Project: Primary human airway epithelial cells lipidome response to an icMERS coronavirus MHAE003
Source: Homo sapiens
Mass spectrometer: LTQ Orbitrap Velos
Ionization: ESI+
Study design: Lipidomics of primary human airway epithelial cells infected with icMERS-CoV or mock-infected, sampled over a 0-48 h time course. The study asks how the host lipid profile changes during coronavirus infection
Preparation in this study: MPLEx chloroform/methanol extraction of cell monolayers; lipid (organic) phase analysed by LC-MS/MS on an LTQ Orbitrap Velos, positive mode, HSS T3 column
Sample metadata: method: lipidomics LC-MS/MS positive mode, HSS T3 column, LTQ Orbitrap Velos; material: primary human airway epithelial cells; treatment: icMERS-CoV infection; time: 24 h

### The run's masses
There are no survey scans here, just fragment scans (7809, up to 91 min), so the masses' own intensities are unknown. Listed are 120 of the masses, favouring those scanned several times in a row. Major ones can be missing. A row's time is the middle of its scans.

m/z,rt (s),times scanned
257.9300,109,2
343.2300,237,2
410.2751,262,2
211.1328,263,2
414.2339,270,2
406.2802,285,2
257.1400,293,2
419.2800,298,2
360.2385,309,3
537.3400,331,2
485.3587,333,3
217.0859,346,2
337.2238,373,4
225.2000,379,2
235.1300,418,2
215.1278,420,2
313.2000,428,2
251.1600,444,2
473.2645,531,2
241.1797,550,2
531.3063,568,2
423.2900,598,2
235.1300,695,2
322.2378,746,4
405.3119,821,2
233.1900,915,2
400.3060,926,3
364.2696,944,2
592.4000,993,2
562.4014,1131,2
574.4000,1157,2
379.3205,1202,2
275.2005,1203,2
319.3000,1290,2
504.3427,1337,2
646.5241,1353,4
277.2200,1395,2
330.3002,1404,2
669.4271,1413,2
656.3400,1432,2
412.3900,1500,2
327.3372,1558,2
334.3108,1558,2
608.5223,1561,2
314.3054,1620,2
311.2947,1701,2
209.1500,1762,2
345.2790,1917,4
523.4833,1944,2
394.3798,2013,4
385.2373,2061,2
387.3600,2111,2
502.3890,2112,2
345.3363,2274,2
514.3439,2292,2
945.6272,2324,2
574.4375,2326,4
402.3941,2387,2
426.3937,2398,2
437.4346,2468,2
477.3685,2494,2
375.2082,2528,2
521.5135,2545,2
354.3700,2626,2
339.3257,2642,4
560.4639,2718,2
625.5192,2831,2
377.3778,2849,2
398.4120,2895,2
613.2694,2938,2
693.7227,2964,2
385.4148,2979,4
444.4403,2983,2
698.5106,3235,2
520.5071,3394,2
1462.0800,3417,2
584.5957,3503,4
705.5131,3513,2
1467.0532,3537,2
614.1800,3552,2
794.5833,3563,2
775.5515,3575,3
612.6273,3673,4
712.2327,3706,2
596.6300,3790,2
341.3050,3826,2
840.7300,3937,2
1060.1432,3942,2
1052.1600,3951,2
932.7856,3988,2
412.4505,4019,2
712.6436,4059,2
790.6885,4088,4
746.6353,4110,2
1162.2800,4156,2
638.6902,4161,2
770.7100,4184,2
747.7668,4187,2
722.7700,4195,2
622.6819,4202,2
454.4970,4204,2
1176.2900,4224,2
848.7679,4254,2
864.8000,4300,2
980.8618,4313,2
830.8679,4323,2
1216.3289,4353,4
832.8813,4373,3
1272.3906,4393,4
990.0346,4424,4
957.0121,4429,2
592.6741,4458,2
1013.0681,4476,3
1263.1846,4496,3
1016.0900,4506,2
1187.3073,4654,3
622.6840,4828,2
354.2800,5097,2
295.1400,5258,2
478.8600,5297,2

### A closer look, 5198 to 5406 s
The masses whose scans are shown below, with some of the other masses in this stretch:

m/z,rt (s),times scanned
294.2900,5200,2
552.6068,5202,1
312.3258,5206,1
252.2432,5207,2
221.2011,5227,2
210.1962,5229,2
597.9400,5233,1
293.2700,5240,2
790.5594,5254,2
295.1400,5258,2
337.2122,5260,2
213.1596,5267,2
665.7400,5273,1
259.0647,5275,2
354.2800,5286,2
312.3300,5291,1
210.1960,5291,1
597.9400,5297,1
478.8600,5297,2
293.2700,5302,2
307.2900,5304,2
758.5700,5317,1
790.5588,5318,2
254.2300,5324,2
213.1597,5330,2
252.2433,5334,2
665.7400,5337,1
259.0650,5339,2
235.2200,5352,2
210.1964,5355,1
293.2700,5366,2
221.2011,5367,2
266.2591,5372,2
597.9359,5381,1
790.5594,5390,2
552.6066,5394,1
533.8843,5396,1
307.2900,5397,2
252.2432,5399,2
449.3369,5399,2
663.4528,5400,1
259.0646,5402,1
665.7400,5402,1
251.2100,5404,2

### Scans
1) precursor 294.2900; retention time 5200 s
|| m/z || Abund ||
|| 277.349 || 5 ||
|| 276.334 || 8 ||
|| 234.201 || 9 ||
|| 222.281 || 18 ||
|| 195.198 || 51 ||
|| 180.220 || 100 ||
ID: Ion formula C18H36N3+; adduct and structure open. A better scan would help confirm this. Much of the strong signal is not assigned to this ion.

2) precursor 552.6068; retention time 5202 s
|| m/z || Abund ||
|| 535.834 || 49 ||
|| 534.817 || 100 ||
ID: Tentative composition C37H78NO+. A better scan would help confirm this.

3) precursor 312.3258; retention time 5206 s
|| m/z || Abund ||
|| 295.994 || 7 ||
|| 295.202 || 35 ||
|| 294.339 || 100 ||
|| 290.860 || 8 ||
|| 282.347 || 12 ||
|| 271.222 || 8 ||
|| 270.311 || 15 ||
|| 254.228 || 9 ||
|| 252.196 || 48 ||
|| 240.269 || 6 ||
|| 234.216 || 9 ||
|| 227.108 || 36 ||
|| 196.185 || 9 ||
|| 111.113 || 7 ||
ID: Tentative composition C20H42NO+. Much of the strong signal is not assigned to this ion.

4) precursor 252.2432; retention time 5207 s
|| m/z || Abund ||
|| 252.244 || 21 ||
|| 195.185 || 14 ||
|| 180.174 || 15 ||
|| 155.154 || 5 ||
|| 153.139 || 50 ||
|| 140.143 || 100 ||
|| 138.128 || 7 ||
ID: C15H30N3+; most likely C15H29N3 as [M+H]+. No structure assigned.
Fragment ions: 138.128 C9H16N+; 140.143 C9H18N+; 153.139 C9H17N2+ (loss of C6H13N); 155.154 C9H19N2+ (loss of C6H11N); 180.174 C12H22N+ (loss of C3H8N2); 195.185 C12H23N2+ (loss of C3H7N); 252.244 precursor

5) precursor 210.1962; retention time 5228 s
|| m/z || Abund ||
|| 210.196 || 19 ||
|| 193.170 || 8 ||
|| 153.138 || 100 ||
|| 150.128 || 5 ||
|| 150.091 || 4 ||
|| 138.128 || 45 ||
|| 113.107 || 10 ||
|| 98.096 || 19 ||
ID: C12H24N3+; most likely C12H23N3 as [M+H]+. No structure assigned.
Fragment ions: 98.096 C6H12N+; 113.107 C6H13N2+ (loss of C6H11N); 138.128 C9H16N+ (loss of C3H8N2); 150.128 C10H16N+ (loss of C2H8N2); 153.138 C9H17N2+ (loss of C3H7N); 193.170 C12H21N2+ (loss of NH3); 210.196 precursor

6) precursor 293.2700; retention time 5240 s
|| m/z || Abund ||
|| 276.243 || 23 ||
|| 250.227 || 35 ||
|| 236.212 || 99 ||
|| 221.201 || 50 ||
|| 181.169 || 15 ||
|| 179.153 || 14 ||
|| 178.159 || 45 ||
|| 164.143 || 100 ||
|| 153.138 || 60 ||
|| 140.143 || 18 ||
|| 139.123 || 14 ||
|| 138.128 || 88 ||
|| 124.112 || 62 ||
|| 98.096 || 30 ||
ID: C17H33N4+; most likely C17H32N4 as [M+H]+. No structure assigned.
Fragment ions: 98.096 C6H12N+; 124.112 C8H14N+; 138.128 C9H16N+; 139.123 C8H15N2+; 140.143 C9H18N+; 153.138 C9H17N2+; 164.143 C11H18N+; 178.159 C12H20N+; 179.153 C11H19N2+; 181.169 C11H21N2+; 221.201 C14H25N2+ (loss of C3H8N2); 236.212 C14H26N3+ (loss of C3H7N); 250.227 C15H28N3+ (loss of C2H5N); 276.243 C17H30N3+ (loss of NH3)

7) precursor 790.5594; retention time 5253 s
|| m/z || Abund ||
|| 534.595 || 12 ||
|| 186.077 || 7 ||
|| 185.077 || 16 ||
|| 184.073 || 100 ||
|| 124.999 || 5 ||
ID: C42H81NO10P+; most likely C42H80NO10P as [M+H]+. No structure assigned. Class: Glycerophospholipids.
Fragment ions: 124.999 C2H6O4P+; 184.073 C5H15NO4P+; 534.595 C37H76N+

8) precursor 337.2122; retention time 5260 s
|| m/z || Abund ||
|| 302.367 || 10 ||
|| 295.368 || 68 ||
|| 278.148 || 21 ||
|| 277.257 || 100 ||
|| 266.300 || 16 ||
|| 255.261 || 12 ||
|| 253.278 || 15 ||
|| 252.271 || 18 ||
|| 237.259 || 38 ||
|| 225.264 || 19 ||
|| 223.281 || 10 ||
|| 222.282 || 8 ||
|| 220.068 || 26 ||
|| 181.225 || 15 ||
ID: Tentative composition C18H29N2O4+.

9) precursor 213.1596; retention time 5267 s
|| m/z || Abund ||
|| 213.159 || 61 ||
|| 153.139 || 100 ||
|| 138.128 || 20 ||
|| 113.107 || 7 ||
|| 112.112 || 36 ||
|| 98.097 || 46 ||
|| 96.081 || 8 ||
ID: C11H21N2O2+; most likely C11H20N2O2 as [M+H]+. No structure assigned.
Fragment ions: 96.081 C6H10N+; 98.097 C6H12N+; 112.112 C7H14N+; 113.107 C6H13N2+; 138.128 C9H16N+ (loss of C2H5NO2); 153.139 C9H17N2+ (loss of C2H4O2); 213.159 precursor

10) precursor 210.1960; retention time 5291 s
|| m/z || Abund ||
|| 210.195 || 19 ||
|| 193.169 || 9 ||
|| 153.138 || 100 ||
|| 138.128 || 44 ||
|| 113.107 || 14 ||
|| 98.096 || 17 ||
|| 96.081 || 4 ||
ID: C12H24N3+; most likely C12H23N3 as [M+H]+. No structure assigned.
Fragment ions: 96.081 C6H10N+; 98.096 C6H12N+; 113.107 C6H13N2+ (loss of C6H11N); 138.128 C9H16N+ (loss of C3H8N2); 153.138 C9H17N2+ (loss of C3H7N); 193.169 C12H21N2+ (loss of NH3); 210.195 precursor

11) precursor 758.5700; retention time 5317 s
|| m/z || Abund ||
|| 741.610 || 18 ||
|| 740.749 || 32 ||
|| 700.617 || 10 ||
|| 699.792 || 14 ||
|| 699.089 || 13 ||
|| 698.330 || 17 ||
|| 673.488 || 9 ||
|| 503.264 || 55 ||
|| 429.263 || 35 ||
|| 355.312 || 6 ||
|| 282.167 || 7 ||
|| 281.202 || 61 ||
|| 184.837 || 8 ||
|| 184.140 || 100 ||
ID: Tentative composition C42H81NO8P+.

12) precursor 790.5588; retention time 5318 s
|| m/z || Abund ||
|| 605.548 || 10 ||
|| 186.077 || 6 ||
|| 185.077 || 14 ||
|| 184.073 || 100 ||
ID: C42H81NO10P+; most likely C42H80NO10P as [M+H]+. No structure assigned. Class: Glycerophospholipids.
Fragment ions: 184.073 C5H15NO4P+; 605.548 C39H73O4+

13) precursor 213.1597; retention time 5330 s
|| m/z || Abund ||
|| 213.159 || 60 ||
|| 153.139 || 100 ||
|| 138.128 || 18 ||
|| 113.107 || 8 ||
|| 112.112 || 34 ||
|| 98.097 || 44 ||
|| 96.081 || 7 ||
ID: C11H21N2O2+; most likely C11H20N2O2 as [M+H]+. No structure assigned.
Fragment ions: 96.081 C6H10N+; 98.097 C6H12N+; 112.112 C7H14N+; 113.107 C6H13N2+; 138.128 C9H16N+ (loss of C2H5NO2); 153.139 C9H17N2+ (loss of C2H4O2); 213.159 precursor

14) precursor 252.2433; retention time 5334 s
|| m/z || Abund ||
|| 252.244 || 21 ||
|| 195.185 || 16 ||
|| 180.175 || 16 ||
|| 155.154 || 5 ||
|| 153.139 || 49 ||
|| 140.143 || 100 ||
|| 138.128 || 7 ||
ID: C15H30N3+; most likely C15H29N3 as [M+H]+. No structure assigned.
Fragment ions: 138.128 C9H16N+; 140.143 C9H18N+; 153.139 C9H17N2+ (loss of C6H13N); 155.154 C9H19N2+ (loss of C6H11N); 180.175 C12H22N+ (loss of C3H8N2); 195.185 C12H23N2+ (loss of C3H7N); 252.244 precursor

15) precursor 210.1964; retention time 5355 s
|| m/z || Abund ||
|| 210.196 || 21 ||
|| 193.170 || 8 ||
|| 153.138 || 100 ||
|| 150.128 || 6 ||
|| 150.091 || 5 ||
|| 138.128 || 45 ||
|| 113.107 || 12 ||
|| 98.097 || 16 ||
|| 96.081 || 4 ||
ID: C12H24N3+; most likely C12H23N3 as [M+H]+. No structure assigned.
Fragment ions: 96.081 C6H10N+; 98.097 C6H12N+; 113.107 C6H13N2+ (loss of C6H11N); 138.128 C9H16N+ (loss of C3H8N2); 150.128 C10H16N+ (loss of C2H8N2); 153.138 C9H17N2+ (loss of C3H7N); 193.170 C12H21N2+ (loss of NH3); 210.196 precursor

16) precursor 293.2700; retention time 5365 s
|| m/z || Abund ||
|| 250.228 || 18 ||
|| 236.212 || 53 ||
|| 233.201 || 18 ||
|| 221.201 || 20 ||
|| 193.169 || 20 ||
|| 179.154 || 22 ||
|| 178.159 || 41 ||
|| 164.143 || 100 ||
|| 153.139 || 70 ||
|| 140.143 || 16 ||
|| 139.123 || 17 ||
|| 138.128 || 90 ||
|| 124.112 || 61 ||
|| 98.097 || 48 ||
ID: C17H33N4+; most likely C17H32N4 as [M+H]+. No structure assigned.
Fragment ions: 98.097 C6H12N+; 124.112 C8H14N+; 138.128 C9H16N+; 139.123 C8H15N2+; 140.143 C9H18N+; 153.139 C9H17N2+; 164.143 C11H18N+; 178.159 C12H20N+; 179.154 C11H19N2+; 193.169 C12H21N2+; 221.201 C14H25N2+ (loss of C3H8N2); 233.201 C15H25N2+ (loss of C2H8N2); 236.212 C14H26N3+ (loss of C3H7N); 250.228 C15H28N3+ (loss of C2H5N)

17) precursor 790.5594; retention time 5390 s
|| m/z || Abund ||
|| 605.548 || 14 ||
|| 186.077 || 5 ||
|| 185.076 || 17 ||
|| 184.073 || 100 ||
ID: C42H81NO10P+; most likely C42H80NO10P as [M+H]+. No structure assigned. Class: Glycerophospholipids.
Fragment ions: 184.073 C5H15NO4P+; 605.548 C39H73O4+

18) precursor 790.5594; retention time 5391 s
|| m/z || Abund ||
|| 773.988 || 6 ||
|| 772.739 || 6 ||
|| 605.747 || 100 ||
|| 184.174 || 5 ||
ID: Ion formula C42H81NO10P+; adduct and structure open. A better scan would help confirm this. Much of the strong signal is not assigned to this ion.

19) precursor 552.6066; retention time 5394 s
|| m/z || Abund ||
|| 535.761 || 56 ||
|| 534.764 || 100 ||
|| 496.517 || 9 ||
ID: Tentative composition C37H78NO+.

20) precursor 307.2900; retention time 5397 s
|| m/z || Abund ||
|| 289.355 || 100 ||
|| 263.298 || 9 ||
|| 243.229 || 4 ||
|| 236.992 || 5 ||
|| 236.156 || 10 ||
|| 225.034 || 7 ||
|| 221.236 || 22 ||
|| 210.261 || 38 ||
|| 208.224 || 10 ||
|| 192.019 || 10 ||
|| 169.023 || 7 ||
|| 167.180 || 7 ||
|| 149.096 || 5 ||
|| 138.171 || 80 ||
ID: No confident match or formula.

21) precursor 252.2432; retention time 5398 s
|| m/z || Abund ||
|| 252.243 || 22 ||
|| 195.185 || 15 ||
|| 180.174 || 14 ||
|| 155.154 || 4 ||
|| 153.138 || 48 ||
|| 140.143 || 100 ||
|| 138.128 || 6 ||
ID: C15H30N3+; most likely C15H29N3 as [M+H]+. No structure assigned.
Fragment ions: 138.128 C9H16N+; 140.143 C9H18N+; 153.138 C9H17N2+ (loss of C6H13N); 155.154 C9H19N2+ (loss of C6H11N); 180.174 C12H22N+ (loss of C3H8N2); 195.185 C12H23N2+ (loss of C3H7N); 252.243 precursor

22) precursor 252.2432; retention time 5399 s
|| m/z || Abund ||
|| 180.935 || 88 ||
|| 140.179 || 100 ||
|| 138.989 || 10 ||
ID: Ion formula C15H30N3+; adduct and structure open. A better scan would help confirm this. Much of the strong signal is not assigned to this ion.

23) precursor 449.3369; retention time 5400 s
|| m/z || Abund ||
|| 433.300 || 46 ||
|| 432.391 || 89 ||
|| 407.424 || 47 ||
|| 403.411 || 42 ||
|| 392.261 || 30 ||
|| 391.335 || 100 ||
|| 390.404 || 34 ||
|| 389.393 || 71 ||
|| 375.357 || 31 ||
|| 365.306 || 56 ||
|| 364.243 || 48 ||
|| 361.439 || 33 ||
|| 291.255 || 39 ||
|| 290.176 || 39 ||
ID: Tentative composition C26H45N2O4+. A better scan would help confirm this.

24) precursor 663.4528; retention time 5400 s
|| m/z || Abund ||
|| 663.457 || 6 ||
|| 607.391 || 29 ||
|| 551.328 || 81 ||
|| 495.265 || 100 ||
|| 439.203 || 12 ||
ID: Likely Tris(2,4-di-tert-butylphenyl)phosphate, CC(C)(C)c1ccc(OP(=O)(Oc2ccc(C(C)(C)C)cc2C(C)(C)C)Oc2ccc(C(C)(C)C)cc2C(C)(C)C)c(C(C)(C)C)c1 (C42H63O4P, [M+H]+). Class: Organic phosphoric acids and derivatives.
Fragment ions: 439.203 C26H32O4P+; 495.265 C30H40O4P+; 551.328 C34H48O4P+; 607.391 C38H56O4P+ (loss of C4H8); 663.457 precursor
Candidates for C42H63O4P [M+H]+, with the chance of each: 0.80 Tris(2,4-di-tert-butylphenyl)phosphate, CC(C)(C)c1ccc(OP(=O)(Oc2ccc(C(C)(C)C)cc2C(C)(C)C)Oc2ccc(C(C)(C)C)cc2C(C)(C)C)c(C(C)(C)C)c1; 0.04 tris(3,5-ditert-butylphenyl) phosphate, CC(C)(C)c1cc(OP(=O)(Oc2cc(C(C)(C)C)cc(C(C)(C)C)c2)Oc2cc(C(C)(C)C)cc(C(C)(C)C)c2)cc(C(C)(C)C)c1; 0.16 something else

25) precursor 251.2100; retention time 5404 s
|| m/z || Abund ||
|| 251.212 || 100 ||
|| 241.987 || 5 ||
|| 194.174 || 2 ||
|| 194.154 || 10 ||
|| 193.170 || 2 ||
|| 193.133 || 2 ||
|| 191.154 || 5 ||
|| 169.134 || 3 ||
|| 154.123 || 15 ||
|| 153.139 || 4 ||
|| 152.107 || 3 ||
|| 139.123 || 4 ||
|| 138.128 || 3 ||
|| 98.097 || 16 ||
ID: Formula candidates: C15H27N2O+, score 0.84. The first would be C15H26N2O as [M+H]+. If C15H27N2O+: peaks explained: 194.154 C12H20NO+, 193.170 C12H21N2+, 193.133 C11H17N2O+, 191.154 C12H19N2+, 169.134 C9H17N2O+, 154.123 C9H16NO+, 153.139 C9H17N2+, 152.107 C9H14NO+, 139.123 C8H15N2+, 138.128 C9H16N+, 98.097 C6H12N+.

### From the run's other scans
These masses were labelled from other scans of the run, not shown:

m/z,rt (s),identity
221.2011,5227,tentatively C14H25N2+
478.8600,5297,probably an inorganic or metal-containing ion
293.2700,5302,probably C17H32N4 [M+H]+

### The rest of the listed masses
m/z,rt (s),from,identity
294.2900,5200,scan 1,probably C18H36N3+ (the spectrum may be mixed)
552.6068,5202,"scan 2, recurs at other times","tentatively C37H78NO+ (perhaps background, or a peak's tail)"
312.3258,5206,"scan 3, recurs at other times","tentatively C20H42NO+ (the spectrum may be mixed) (perhaps background, or a peak's tail)"
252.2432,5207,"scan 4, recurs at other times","probably C15H29N3 [M+H]+ (perhaps background, or a peak's tail)"
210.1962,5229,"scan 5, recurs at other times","probably C12H23N3 [M+H]+ (perhaps background, or a peak's tail)"
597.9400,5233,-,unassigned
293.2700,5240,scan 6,probably C17H32N4 [M+H]+
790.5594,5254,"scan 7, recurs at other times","probably C42H80NO10P [M+H]+ (perhaps background, or a peak's tail)"
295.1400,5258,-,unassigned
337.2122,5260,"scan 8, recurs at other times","tentatively C18H29N2O4+ (perhaps background, or a peak's tail)"
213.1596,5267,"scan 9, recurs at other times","probably C11H20N2O2 [M+H]+ (perhaps background, or a peak's tail)"
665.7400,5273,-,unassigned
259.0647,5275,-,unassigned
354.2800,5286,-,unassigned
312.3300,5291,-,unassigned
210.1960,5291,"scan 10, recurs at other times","probably C12H23N3 [M+H]+ (perhaps background, or a peak's tail)"
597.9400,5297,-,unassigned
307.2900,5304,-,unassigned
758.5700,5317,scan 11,tentatively C42H81NO8P+
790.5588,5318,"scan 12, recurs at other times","probably C42H80NO10P [M+H]+ (perhaps background, or a peak's tail)"
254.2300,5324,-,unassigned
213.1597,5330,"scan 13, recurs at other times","probably C11H20N2O2 [M+H]+ (perhaps background, or a peak's tail)"
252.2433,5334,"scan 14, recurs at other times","probably C15H29N3 [M+H]+ (perhaps background, or a peak's tail)"
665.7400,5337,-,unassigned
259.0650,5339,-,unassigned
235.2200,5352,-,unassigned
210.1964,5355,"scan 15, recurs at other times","probably C12H23N3 [M+H]+ (perhaps background, or a peak's tail)"
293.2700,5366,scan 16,probably C17H32N4 [M+H]+
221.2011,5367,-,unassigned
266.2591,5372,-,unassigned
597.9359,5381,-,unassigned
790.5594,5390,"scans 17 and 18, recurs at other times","probably C42H80NO10P [M+H]+ (perhaps background, or a peak's tail)"
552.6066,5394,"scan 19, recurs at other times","tentatively C37H78NO+ (perhaps background, or a peak's tail)"
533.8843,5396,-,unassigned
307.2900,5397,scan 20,unassigned
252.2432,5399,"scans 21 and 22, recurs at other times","probably C15H29N3 [M+H]+ (perhaps background, or a peak's tail)"
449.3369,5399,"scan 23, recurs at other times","tentatively C26H45N2O4+ (perhaps background, or a peak's tail)"
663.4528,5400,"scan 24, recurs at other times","likely Tris(2,4-di-tert-butylphenyl)phosphate, C42H63O4P [M+H]+, usually a lab contaminant (perhaps background, or a peak's tail)"
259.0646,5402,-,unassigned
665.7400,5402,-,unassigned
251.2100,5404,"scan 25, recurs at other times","unassigned (perhaps background, or a peak's tail)"